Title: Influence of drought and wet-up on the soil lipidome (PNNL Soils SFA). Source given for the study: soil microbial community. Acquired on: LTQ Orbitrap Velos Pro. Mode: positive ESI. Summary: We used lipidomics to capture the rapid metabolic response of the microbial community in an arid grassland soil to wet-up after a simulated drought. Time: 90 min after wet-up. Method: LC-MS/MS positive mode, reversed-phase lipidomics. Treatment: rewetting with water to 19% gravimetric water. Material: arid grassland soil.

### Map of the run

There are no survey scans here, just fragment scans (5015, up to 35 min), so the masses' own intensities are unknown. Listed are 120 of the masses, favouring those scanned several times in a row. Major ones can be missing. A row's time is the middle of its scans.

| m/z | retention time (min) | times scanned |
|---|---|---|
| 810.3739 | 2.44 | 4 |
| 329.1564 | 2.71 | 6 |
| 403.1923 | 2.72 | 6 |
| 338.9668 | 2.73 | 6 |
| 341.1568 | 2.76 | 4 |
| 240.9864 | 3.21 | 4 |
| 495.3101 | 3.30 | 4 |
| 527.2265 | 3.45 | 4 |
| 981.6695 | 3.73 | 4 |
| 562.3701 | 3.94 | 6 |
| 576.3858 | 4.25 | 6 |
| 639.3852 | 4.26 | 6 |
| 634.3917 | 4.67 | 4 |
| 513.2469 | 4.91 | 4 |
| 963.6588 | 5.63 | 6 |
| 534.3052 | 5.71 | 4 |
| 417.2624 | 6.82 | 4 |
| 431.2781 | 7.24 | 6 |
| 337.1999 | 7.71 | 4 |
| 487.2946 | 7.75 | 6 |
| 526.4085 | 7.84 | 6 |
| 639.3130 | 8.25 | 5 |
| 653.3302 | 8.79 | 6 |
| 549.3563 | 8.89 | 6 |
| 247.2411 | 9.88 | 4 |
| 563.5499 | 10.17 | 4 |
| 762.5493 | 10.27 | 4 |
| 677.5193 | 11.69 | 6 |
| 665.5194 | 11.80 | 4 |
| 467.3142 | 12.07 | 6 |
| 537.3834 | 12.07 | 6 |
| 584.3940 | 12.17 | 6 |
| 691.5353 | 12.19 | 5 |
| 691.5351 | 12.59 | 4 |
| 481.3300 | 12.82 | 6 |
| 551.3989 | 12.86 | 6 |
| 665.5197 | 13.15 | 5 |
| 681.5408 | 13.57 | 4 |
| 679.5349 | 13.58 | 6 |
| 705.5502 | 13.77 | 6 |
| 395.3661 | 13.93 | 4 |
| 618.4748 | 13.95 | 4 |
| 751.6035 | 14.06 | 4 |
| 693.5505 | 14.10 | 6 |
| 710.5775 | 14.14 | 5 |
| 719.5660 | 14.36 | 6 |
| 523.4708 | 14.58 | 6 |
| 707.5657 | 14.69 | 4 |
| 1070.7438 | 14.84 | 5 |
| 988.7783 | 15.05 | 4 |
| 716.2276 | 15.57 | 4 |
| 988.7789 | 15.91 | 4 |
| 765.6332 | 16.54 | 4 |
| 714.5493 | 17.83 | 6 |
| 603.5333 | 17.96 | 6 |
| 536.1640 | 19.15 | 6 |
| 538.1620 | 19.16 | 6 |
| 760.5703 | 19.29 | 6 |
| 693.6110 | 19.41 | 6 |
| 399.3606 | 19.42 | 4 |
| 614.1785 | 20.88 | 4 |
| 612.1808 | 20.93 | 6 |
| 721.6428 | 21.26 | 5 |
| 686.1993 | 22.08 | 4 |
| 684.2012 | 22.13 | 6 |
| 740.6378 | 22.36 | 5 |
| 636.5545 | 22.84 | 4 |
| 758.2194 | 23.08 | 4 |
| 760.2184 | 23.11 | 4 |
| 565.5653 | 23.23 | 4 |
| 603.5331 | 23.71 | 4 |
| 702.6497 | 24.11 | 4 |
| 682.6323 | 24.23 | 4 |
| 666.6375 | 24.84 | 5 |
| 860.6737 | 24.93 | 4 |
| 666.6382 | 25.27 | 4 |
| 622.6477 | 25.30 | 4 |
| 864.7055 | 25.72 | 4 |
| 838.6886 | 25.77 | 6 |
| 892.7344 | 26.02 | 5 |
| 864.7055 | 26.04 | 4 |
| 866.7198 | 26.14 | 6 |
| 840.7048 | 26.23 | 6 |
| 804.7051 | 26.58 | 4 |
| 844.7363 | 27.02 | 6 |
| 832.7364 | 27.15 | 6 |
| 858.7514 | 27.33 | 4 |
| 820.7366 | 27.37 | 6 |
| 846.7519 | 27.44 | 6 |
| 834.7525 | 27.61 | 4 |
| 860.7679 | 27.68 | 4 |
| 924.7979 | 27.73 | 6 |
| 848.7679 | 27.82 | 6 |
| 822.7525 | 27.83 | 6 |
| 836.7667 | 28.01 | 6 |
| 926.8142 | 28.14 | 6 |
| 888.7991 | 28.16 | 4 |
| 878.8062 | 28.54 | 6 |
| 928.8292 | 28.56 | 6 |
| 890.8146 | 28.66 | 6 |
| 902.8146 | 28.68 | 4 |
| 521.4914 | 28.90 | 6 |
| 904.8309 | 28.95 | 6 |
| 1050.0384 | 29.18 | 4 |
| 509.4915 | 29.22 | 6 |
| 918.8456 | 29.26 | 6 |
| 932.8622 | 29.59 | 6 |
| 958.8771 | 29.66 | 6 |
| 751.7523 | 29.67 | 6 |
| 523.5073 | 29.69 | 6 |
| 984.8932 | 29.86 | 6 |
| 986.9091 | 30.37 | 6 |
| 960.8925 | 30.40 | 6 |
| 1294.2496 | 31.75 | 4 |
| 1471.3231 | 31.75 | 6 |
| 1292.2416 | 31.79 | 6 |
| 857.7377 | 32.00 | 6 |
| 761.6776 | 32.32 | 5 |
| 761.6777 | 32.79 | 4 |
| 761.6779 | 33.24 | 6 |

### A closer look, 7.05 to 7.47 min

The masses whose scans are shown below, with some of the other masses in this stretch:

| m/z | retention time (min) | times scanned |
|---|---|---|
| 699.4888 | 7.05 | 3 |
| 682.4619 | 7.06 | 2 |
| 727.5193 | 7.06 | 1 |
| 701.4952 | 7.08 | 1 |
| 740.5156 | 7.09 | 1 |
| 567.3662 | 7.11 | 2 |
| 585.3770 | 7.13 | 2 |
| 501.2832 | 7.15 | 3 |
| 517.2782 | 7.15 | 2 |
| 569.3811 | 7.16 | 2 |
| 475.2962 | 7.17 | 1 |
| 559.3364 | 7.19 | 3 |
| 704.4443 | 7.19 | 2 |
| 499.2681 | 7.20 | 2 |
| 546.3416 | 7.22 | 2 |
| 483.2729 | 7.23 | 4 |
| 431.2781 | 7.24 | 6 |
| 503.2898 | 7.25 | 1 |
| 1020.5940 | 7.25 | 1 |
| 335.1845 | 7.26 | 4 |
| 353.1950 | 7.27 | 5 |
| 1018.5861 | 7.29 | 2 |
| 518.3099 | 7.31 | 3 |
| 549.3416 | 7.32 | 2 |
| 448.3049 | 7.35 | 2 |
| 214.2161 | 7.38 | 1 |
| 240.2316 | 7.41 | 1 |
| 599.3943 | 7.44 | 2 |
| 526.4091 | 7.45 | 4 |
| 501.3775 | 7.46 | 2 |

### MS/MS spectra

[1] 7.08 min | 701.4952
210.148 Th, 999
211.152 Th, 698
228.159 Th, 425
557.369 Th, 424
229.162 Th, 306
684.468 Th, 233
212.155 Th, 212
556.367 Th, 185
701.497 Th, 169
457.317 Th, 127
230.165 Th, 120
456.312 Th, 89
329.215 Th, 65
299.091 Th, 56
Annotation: Ion formula probably C36H67N4O9+. The selected precursor is its M+2 isotope peak.

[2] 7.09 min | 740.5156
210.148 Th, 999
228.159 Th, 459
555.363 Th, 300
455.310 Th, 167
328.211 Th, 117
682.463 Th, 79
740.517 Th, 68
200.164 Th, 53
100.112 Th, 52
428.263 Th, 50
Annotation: Ion formula probably C38H70N5O9+. This ion alone may not settle the call.
Peak formulas, by exact mass:
- m/z 100.112 C6H14N+
- m/z 200.164 C11H22NO2+
- m/z 210.148 C12H20NO2+
- m/z 228.159 C12H22NO3+
- m/z 428.263 C22H38NO7+
- m/z 455.310 C24H43N2O6+
- m/z 555.363 C29H51N2O8+
- m/z 682.463 C36H64N3O9+ (C2H6N2 lost)
- m/z 740.517 C38H70N5O9+ precursor

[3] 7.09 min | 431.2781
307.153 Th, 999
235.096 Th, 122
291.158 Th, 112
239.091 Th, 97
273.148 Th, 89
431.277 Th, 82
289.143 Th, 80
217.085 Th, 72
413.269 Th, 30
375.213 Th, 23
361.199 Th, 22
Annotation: Likely formula C26H38O5 ([M+H]+, ion C26H39O5+).
Possible structures for C26H38O5 [M+H]+ (probability):
- Lupulone C, CC(C)=CCC1(CC=C(C)C)C(=O)C(C(=O)CC(C)C)=C2OC(C(C)(C)O)CC2=C1O, p=0.19
- CC(C)=CCC1=C2OC(C(C)(C)O)CC2(CC=C(C)C)C(=O)C(C(=O)CC(C)C)=C1O, p=0.06
- CCC(C)C(=O)C1=C(O)C(CC=C(C)C)=C2OC(C(C)(C)O)CC2(CC=C(C)C)C1=O (in silico), p=0.04
- CCC(C)C(=O)C1=C2OC(C(C)(C)O)CC2=C(O)C(CC=C(C)C)(CC=C(C)C)C1=O, p=0.03
- none of these, p=0.68
Peak formulas, by exact mass:
- m/z 217.085 C13H13O3+
- m/z 235.096 C13H15O4+
- m/z 239.091 C12H15O5+
- m/z 273.148 C17H21O3+
- m/z 289.143 C17H21O4+
- m/z 291.158 C17H23O4+
- m/z 307.153 C17H23O5+
- m/z 431.277 C26H39O5+ precursor

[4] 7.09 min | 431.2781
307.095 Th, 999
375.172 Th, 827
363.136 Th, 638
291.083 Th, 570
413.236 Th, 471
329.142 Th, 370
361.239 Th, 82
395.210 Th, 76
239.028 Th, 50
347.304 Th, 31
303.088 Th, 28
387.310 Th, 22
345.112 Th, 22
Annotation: The ion is C26H39O5+. A better scan would help confirm this. Some main peaks are unassigned, so the spectrum may be mixed.

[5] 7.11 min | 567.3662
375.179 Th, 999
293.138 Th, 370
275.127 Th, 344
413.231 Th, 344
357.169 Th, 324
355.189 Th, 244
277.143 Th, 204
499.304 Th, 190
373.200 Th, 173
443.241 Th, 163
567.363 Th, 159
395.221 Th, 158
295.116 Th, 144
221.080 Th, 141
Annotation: The ion is C35H51O6+.
Peak formulas, by exact mass:
- m/z 221.080 C12H13O4+
- m/z 275.127 C16H19O4+
- m/z 277.143 C16H21O4+
- m/z 293.138 C16H21O5+
- m/z 295.116 C15H19O6+
- m/z 355.189 C22H27O4+
- m/z 357.169 C21H25O5+
- m/z 373.200 C22H29O5+
- m/z 375.179 C21H27O6+
- m/z 395.221 C25H31O4+
- m/z 413.231 C25H33O5+
- m/z 443.241 C26H35O6+
- m/z 499.304 C30H43O6+ (C5H8 lost)
- m/z 567.363 C35H51O6+ precursor

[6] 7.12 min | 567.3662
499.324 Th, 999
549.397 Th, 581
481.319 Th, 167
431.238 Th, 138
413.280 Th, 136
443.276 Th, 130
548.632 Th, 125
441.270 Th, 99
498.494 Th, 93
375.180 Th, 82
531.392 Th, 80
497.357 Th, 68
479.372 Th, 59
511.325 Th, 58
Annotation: The ion is C35H51O6+. A better scan would help confirm this.

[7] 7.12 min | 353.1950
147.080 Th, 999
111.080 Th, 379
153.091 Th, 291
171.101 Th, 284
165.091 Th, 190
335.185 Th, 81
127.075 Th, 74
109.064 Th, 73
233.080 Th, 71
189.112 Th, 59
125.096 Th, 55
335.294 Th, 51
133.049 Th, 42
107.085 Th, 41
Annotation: The ion is C19H29O6+.
Peak formulas, by exact mass:
- m/z 107.085 C8H11+
- m/z 109.064 C7H9O+
- m/z 111.080 C7H11O+
- m/z 125.096 C8H13O+
- m/z 127.075 C7H11O2+
- m/z 133.049 C5H9O4+
- m/z 147.080 C10H11O+
- m/z 153.091 C9H13O2+
- m/z 165.091 C10H13O2+
- m/z 171.101 C9H15O3+
- m/z 189.112 C9H17O4+
- m/z 335.185 C19H27O5+ (H2O lost)

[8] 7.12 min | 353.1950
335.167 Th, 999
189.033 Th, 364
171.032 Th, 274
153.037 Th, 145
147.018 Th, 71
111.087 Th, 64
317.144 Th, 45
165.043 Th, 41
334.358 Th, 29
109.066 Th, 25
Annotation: The ion is C19H29O6+. A better scan would help confirm this. Some main peaks are unassigned, so the spectrum may be mixed.

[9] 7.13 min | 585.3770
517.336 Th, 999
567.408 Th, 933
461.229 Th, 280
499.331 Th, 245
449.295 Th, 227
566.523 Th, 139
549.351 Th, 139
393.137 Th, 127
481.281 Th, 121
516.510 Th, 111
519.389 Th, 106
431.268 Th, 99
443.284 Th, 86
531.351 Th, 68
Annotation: The ion is C35H53O7+. A better scan would help confirm this. Some main peaks are unassigned, so the spectrum may be mixed.

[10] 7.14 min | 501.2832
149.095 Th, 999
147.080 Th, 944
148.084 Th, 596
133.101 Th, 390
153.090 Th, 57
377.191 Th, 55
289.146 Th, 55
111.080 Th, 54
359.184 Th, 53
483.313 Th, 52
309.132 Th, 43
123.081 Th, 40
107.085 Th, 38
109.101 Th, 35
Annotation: Likely formula C29H40O7 ([M+H]+, ion C29H41O7+).
Peak formulas, by exact mass:
- m/z 111.080 C7H11O+
- m/z 133.101 C10H13+
- m/z 147.080 C10H11O+
- m/z 149.095 C10H13O+
- m/z 153.090 C9H13O2+
- m/z 309.132 C16H21O6+
- m/z 359.184 C21H27O5+

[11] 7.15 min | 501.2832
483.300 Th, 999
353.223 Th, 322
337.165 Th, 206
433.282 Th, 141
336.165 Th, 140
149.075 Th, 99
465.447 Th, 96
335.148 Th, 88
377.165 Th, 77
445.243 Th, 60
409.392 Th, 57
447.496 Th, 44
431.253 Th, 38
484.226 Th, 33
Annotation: Ion formula probably C29H41O7+. A better scan would help confirm this. Some main peaks are unassigned, so the spectrum may be mixed.

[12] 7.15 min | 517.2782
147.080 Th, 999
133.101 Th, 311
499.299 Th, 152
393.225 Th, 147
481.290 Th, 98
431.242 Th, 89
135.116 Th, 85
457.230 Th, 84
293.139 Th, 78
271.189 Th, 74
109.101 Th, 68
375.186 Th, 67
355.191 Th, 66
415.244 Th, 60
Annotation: Ion formula probably C29H41O8+.
Peak formulas, by exact mass:
- m/z 109.101 C8H13+
- m/z 133.101 C10H13+
- m/z 135.116 C10H15+
- m/z 147.080 C10H11O+
- m/z 271.189 C15H27O4+
- m/z 293.139 C16H21O5+
- m/z 393.225 C22H33O6+
- m/z 431.242 C25H35O6+ (C4H6O2 lost)

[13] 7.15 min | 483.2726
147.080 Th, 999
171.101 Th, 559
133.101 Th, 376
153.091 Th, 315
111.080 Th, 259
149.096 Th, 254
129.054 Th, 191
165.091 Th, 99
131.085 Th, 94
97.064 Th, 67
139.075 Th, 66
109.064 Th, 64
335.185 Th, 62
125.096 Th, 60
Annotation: Ion formula probably C29H39O6+.
Possible structures for C29H38O6 [M+H]+ (probability):
- C=CCC1OC(c2ccc(CCC)cc2)OC2C(C(O)CO)OC(c3ccc(CCC)cc3)OC12, p=0.11
- none of these, p=0.89
Peak formulas, by exact mass:
- m/z 97.064 C6H9O+
- m/z 109.064 C7H9O+
- m/z 111.080 C7H11O+
- m/z 125.096 C8H13O+
- m/z 129.054 C6H9O3+
- m/z 131.085 C10H11+
- m/z 133.101 C10H13+
- m/z 139.075 C8H11O2+
- m/z 147.080 C10H11O+
- m/z 149.096 C10H13O+
- m/z 153.091 C9H13O2+
- m/z 165.091 C10H13O2+
- m/z 171.101 C9H15O3+
- m/z 335.185 C19H27O5+

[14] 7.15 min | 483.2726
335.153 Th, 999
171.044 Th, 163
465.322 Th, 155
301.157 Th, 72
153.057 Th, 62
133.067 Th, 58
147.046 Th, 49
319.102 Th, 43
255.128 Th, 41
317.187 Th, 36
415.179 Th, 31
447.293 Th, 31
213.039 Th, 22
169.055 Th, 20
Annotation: Ion formula probably C29H39O6+. This ion alone may not settle the call. Some main peaks are unassigned, so the spectrum may be mixed.

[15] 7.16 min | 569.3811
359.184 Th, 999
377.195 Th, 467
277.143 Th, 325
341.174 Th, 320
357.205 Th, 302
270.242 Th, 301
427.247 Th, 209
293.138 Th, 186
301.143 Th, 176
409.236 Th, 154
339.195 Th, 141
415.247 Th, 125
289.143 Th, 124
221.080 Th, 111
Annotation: Likely formula C35H52O6 ([M+H]+, ion C35H53O6+).
Peak formulas, by exact mass:
- m/z 221.080 C12H13O4+
- m/z 277.143 C16H21O4+
- m/z 289.143 C17H21O4+
- m/z 293.138 C16H21O5+
- m/z 301.143 C18H21O4+
- m/z 339.195 C22H27O3+
- m/z 341.174 C21H25O4+
- m/z 357.205 C22H29O4+
- m/z 359.184 C21H27O5+
- m/z 377.195 C21H29O6+
- m/z 409.236 C26H33O4+
- m/z 415.247 C25H35O5+
- m/z 427.247 C26H35O5+

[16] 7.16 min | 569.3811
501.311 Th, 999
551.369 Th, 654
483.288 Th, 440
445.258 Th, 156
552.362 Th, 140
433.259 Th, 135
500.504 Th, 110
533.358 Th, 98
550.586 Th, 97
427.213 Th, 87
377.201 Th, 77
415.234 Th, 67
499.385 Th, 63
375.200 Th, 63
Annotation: The ion is C35H53O6+. A better scan would help confirm this. Some main peaks are unassigned, so the spectrum may be mixed.

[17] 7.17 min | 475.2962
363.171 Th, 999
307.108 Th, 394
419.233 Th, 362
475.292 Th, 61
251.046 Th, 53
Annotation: Tentatively bis(2,4-ditert-butylphenyl) hydrogen phosphate, CC(C)(C)c1ccc(OP(=O)(O)Oc2ccc(C(C)(C)C)cc2C(C)(C)C)c(C(C)(C)C)c1 (C28H43O4P, [M+H]+).
Possible structures for C28H43O4P [M+H]+ (probability):
- bis(2,4-ditert-butylphenyl) hydrogen phosphate, CC(C)(C)c1ccc(OP(=O)(O)Oc2ccc(C(C)(C)C)cc2C(C)(C)C)c(C(C)(C)C)c1, p=0.59
- none of these, p=0.41
Peak formulas, by exact mass:
- m/z 251.046 C12H12O4P+
- m/z 307.108 C16H20O4P+
- m/z 363.171 C20H28O4P+
- m/z 419.233 C24H36O4P+ (C4H8 lost)
- m/z 475.292 C28H44O4P+ precursor

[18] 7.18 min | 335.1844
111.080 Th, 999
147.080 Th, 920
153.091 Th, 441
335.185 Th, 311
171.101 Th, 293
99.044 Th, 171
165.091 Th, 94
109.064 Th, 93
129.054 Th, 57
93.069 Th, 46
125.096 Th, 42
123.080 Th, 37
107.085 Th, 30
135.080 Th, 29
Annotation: Ion formula probably C19H27O5+.
Peak formulas, by exact mass:
- m/z 93.069 C7H9+
- m/z 99.044 C5H7O2+
- m/z 109.064 C7H9O+
- m/z 111.080 C7H11O+
- m/z 125.096 C8H13O+
- m/z 129.054 C6H9O3+
- m/z 147.080 C10H11O+
- m/z 153.091 C9H13O2+
- m/z 165.091 C10H13O2+
- m/z 171.101 C9H15O3+
- m/z 335.185 C19H27O5+ precursor

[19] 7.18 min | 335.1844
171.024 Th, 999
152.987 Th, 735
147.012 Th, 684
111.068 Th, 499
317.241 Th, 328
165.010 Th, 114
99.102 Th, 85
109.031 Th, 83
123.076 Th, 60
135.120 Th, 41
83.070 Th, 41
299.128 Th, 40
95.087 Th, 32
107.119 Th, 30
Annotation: The ion is C19H27O5+. This ion alone may not settle the call. Some main peaks are unassigned, so the spectrum may be mixed.

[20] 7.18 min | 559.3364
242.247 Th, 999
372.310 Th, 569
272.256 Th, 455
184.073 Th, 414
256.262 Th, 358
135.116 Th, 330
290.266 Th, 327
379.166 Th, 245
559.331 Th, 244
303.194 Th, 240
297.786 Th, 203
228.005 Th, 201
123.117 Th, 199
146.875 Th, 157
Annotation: By mass alone: 135.116 C10H15+, 123.117 C9H15+. No formula scored well. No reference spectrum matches.

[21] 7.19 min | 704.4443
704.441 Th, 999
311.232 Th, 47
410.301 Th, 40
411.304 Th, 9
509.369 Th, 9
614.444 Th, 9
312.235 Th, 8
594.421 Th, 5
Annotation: Tentatively Enniatin A, CCC(C)C1C(=O)OC(C(C)C)C(=O)N(C)C(C(C)CC)C(=O)OC(C(C)C)C(=O)N(C)C(C(C)CC)C(=O)OC(C(C)C)C(=O)N1C or a related isomer (C36H63N3O9, [M+Na]+). This ion alone may not settle the call.
Peak formulas, by exact mass:
- m/z 311.232 C17H31N2O3+
- m/z 594.421 C34H57N3NaO4+
- m/z 704.441 C36H63N3NaO9+ precursor

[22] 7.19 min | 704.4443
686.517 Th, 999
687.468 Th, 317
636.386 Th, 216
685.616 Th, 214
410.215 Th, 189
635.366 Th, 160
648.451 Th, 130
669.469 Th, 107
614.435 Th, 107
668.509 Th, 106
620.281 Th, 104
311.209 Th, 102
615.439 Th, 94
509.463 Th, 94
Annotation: The ion is C36H63N3NaO9+. This ion alone may not settle the call.

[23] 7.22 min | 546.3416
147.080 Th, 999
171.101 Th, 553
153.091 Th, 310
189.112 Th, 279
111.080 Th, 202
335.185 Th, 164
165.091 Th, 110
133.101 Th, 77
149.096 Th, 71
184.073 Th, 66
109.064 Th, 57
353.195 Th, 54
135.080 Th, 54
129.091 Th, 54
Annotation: Ion formula probably C31H48NO7+.
Peak formulas, by exact mass:
- m/z 109.064 C7H9O+
- m/z 111.080 C7H11O+
- m/z 129.091 C7H13O2+
- m/z 133.101 C10H13+
- m/z 135.080 C9H11O+
- m/z 147.080 C10H11O+
- m/z 149.096 C10H13O+
- m/z 153.091 C9H13O2+
- m/z 165.091 C10H13O2+
- m/z 171.101 C9H15O3+
- m/z 189.112 C9H17O4+
- m/z 335.185 C19H27O5+
- m/z 353.195 C19H29O6+

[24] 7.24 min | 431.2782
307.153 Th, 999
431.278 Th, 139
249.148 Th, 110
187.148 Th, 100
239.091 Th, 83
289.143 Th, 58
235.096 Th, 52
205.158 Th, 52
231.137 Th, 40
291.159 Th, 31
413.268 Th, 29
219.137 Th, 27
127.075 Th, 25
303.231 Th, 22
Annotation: The ion is C26H39O5+.
Peak formulas, by exact mass:
- m/z 187.148 C14H19+
- m/z 205.158 C14H21O+
- m/z 235.096 C13H15O4+
- m/z 239.091 C12H15O5+
- m/z 249.148 C15H21O3+
- m/z 289.143 C17H21O4+
- m/z 307.153 C17H23O5+
- m/z 431.278 C26H39O5+ precursor

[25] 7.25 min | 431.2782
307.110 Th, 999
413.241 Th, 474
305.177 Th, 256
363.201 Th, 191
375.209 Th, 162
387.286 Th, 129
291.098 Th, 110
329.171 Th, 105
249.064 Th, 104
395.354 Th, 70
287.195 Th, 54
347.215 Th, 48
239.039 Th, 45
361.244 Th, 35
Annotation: The ion is C26H39O5+. A better scan would help confirm this. Some main peaks are unassigned, so the spectrum may be mixed.

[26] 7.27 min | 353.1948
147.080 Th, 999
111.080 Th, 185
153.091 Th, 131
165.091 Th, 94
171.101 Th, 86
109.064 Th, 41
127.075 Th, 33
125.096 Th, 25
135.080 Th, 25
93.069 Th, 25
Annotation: The ion is C19H29O6+.
Peak formulas, by exact mass:
- m/z 109.064 C7H9O+
- m/z 111.080 C7H11O+
- m/z 147.080 C10H11O+
- m/z 153.091 C9H13O2+
- m/z 165.091 C10H13O2+
- m/z 171.101 C9H15O3+

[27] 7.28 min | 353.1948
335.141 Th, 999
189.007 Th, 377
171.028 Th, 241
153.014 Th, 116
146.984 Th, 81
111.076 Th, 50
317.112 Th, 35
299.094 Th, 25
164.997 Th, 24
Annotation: The ion is C19H29O6+. A better scan would help confirm this. Some main peaks are unassigned, so the spectrum may be mixed.

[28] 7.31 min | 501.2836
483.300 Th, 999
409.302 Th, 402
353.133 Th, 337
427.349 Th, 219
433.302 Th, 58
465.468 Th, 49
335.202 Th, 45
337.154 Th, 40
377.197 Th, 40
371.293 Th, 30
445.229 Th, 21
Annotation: Ion formula probably C29H41O7+. A better scan would help confirm this. Some main peaks are unassigned, so the spectrum may be mixed.

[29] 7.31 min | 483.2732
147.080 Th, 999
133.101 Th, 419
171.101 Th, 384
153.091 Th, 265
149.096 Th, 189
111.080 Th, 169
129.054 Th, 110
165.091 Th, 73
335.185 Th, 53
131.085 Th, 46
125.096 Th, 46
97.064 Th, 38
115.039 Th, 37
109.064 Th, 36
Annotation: Ion formula probably C29H39O6+.
Possible structures for C29H38O6 [M+H]+ (probability):
- C=CCC1OC(c2ccc(CCC)cc2)OC2C(C(O)CO)OC(c3ccc(CCC)cc3)OC12, p=0.11
- none of these, p=0.89
Peak formulas, by exact mass:
- m/z 111.080 C7H11O+
- m/z 125.096 C8H13O+
- m/z 129.054 C6H9O3+
- m/z 131.085 C10H11+
- m/z 133.101 C10H13+
- m/z 147.080 C10H11O+
- m/z 149.096 C10H13O+
- m/z 153.091 C9H13O2+
- m/z 165.091 C10H13O2+
- m/z 171.101 C9H15O3+
- m/z 335.185 C19H27O5+

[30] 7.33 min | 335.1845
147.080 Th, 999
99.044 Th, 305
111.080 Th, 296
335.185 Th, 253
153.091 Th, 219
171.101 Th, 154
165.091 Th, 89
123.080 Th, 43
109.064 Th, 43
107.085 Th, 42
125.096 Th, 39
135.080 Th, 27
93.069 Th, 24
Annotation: Ion formula probably C19H27O5+.
Peak formulas, by exact mass:
- m/z 99.044 C5H7O2+
- m/z 107.085 C8H11+
- m/z 109.064 C7H9O+
- m/z 111.080 C7H11O+
- m/z 123.080 C8H11O+
- m/z 147.080 C10H11O+
- m/z 153.091 C9H13O2+
- m/z 165.091 C10H13O2+
- m/z 171.101 C9H15O3+
- m/z 335.185 C19H27O5+ precursor

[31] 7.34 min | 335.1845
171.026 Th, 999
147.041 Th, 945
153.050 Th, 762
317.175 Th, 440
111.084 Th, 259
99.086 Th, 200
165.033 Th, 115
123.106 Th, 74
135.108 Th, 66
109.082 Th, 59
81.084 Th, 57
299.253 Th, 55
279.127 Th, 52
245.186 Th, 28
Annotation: The ion is C19H27O5+. This ion alone may not settle the call. Some main peaks are unassigned, so the spectrum may be mixed.

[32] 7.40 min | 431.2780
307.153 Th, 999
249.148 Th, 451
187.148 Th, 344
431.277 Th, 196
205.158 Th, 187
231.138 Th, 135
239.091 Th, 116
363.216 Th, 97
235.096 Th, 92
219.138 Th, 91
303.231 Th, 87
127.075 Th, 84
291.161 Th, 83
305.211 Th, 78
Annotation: The ion is C26H39O5+.
Peak formulas, by exact mass:
- m/z 127.075 C7H11O2+
- m/z 187.148 C14H19+
- m/z 205.158 C14H21O+
- m/z 219.138 C14H19O2+
- m/z 231.138 C15H19O2+
- m/z 235.096 C13H15O4+
- m/z 239.091 C12H15O5+
- m/z 249.148 C15H21O3+
- m/z 303.231 C20H31O2+
- m/z 305.211 C19H29O3+
- m/z 307.153 C17H23O5+
- m/z 363.216 C21H31O5+ (C5H8 lost)
- m/z 431.277 C26H39O5+ precursor

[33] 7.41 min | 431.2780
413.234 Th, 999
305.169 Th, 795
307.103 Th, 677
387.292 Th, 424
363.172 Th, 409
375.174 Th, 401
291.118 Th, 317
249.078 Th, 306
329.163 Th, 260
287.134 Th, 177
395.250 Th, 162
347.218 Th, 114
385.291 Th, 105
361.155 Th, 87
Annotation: The ion is C26H39O5+. A better scan would help confirm this. Some main peaks are unassigned, so the spectrum may be mixed.

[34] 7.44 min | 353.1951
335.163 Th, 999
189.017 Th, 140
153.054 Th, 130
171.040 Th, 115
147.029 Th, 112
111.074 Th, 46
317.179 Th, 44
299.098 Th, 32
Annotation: The ion is C19H29O6+. A better scan would help confirm this. Some main peaks are unassigned, so the spectrum may be mixed.

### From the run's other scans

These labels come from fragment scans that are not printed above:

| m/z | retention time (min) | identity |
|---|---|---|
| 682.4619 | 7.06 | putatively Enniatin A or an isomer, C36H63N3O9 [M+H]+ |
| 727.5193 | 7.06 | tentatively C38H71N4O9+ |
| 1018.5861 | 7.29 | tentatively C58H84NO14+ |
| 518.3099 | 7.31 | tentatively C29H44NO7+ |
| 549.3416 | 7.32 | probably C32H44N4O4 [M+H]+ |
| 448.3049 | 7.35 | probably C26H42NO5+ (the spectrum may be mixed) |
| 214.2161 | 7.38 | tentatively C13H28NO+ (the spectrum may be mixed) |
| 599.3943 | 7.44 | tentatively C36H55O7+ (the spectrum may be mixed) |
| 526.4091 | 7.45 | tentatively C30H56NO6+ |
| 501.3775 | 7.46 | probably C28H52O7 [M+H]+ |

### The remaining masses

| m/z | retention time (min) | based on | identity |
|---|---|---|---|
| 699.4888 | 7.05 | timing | probably [M+NH4]+ of the molecule that gives 682.4619 (putatively Enniatin A or an isomer) |
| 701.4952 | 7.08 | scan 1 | perhaps an isotope peak of C36H67N4O9+ |
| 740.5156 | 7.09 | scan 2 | tentatively C38H70N5O9+ |
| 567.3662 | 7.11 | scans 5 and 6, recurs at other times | C35H51O6+ (perhaps background, or a peak's tail) |
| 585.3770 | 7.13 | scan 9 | probably C35H53O7+ (the spectrum may be mixed) |
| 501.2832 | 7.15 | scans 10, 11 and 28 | probably C29H40O7 [M+H]+ |
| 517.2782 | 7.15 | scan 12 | tentatively C29H41O8+ |
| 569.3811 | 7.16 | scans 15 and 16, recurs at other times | probably C35H52O6 [M+H]+ (perhaps background, or a peak's tail) |
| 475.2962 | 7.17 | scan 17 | tentatively bis(2,4-ditert-butylphenyl) hydrogen phosphate, C28H43O4P [M+H]+, usually a lab contaminant |
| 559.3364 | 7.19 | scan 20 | unknown |
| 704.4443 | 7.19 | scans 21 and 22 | tentatively Enniatin A or an isomer, C36H63N3O9 [M+Na]+ |
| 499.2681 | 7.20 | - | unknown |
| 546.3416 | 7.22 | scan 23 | tentatively C31H48NO7+ |
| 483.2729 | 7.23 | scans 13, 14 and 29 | tentatively C29H39O6+ |
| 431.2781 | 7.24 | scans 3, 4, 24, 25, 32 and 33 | probably C26H38O5 [M+H]+ |
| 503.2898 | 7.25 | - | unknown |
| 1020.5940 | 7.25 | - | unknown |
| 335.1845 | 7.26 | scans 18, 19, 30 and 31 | tentatively C19H27O5+ |
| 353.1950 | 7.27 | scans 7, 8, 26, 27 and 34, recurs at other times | C19H29O6+ (perhaps background, or a peak's tail) |
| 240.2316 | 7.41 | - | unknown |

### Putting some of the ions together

- At 7.06 min, 2 masses probably come from one molecule, putatively Enniatin A or an isomer (C36H63N3O9): 682.4619 [M+H]+ and 699.4888 [M+NH4]+.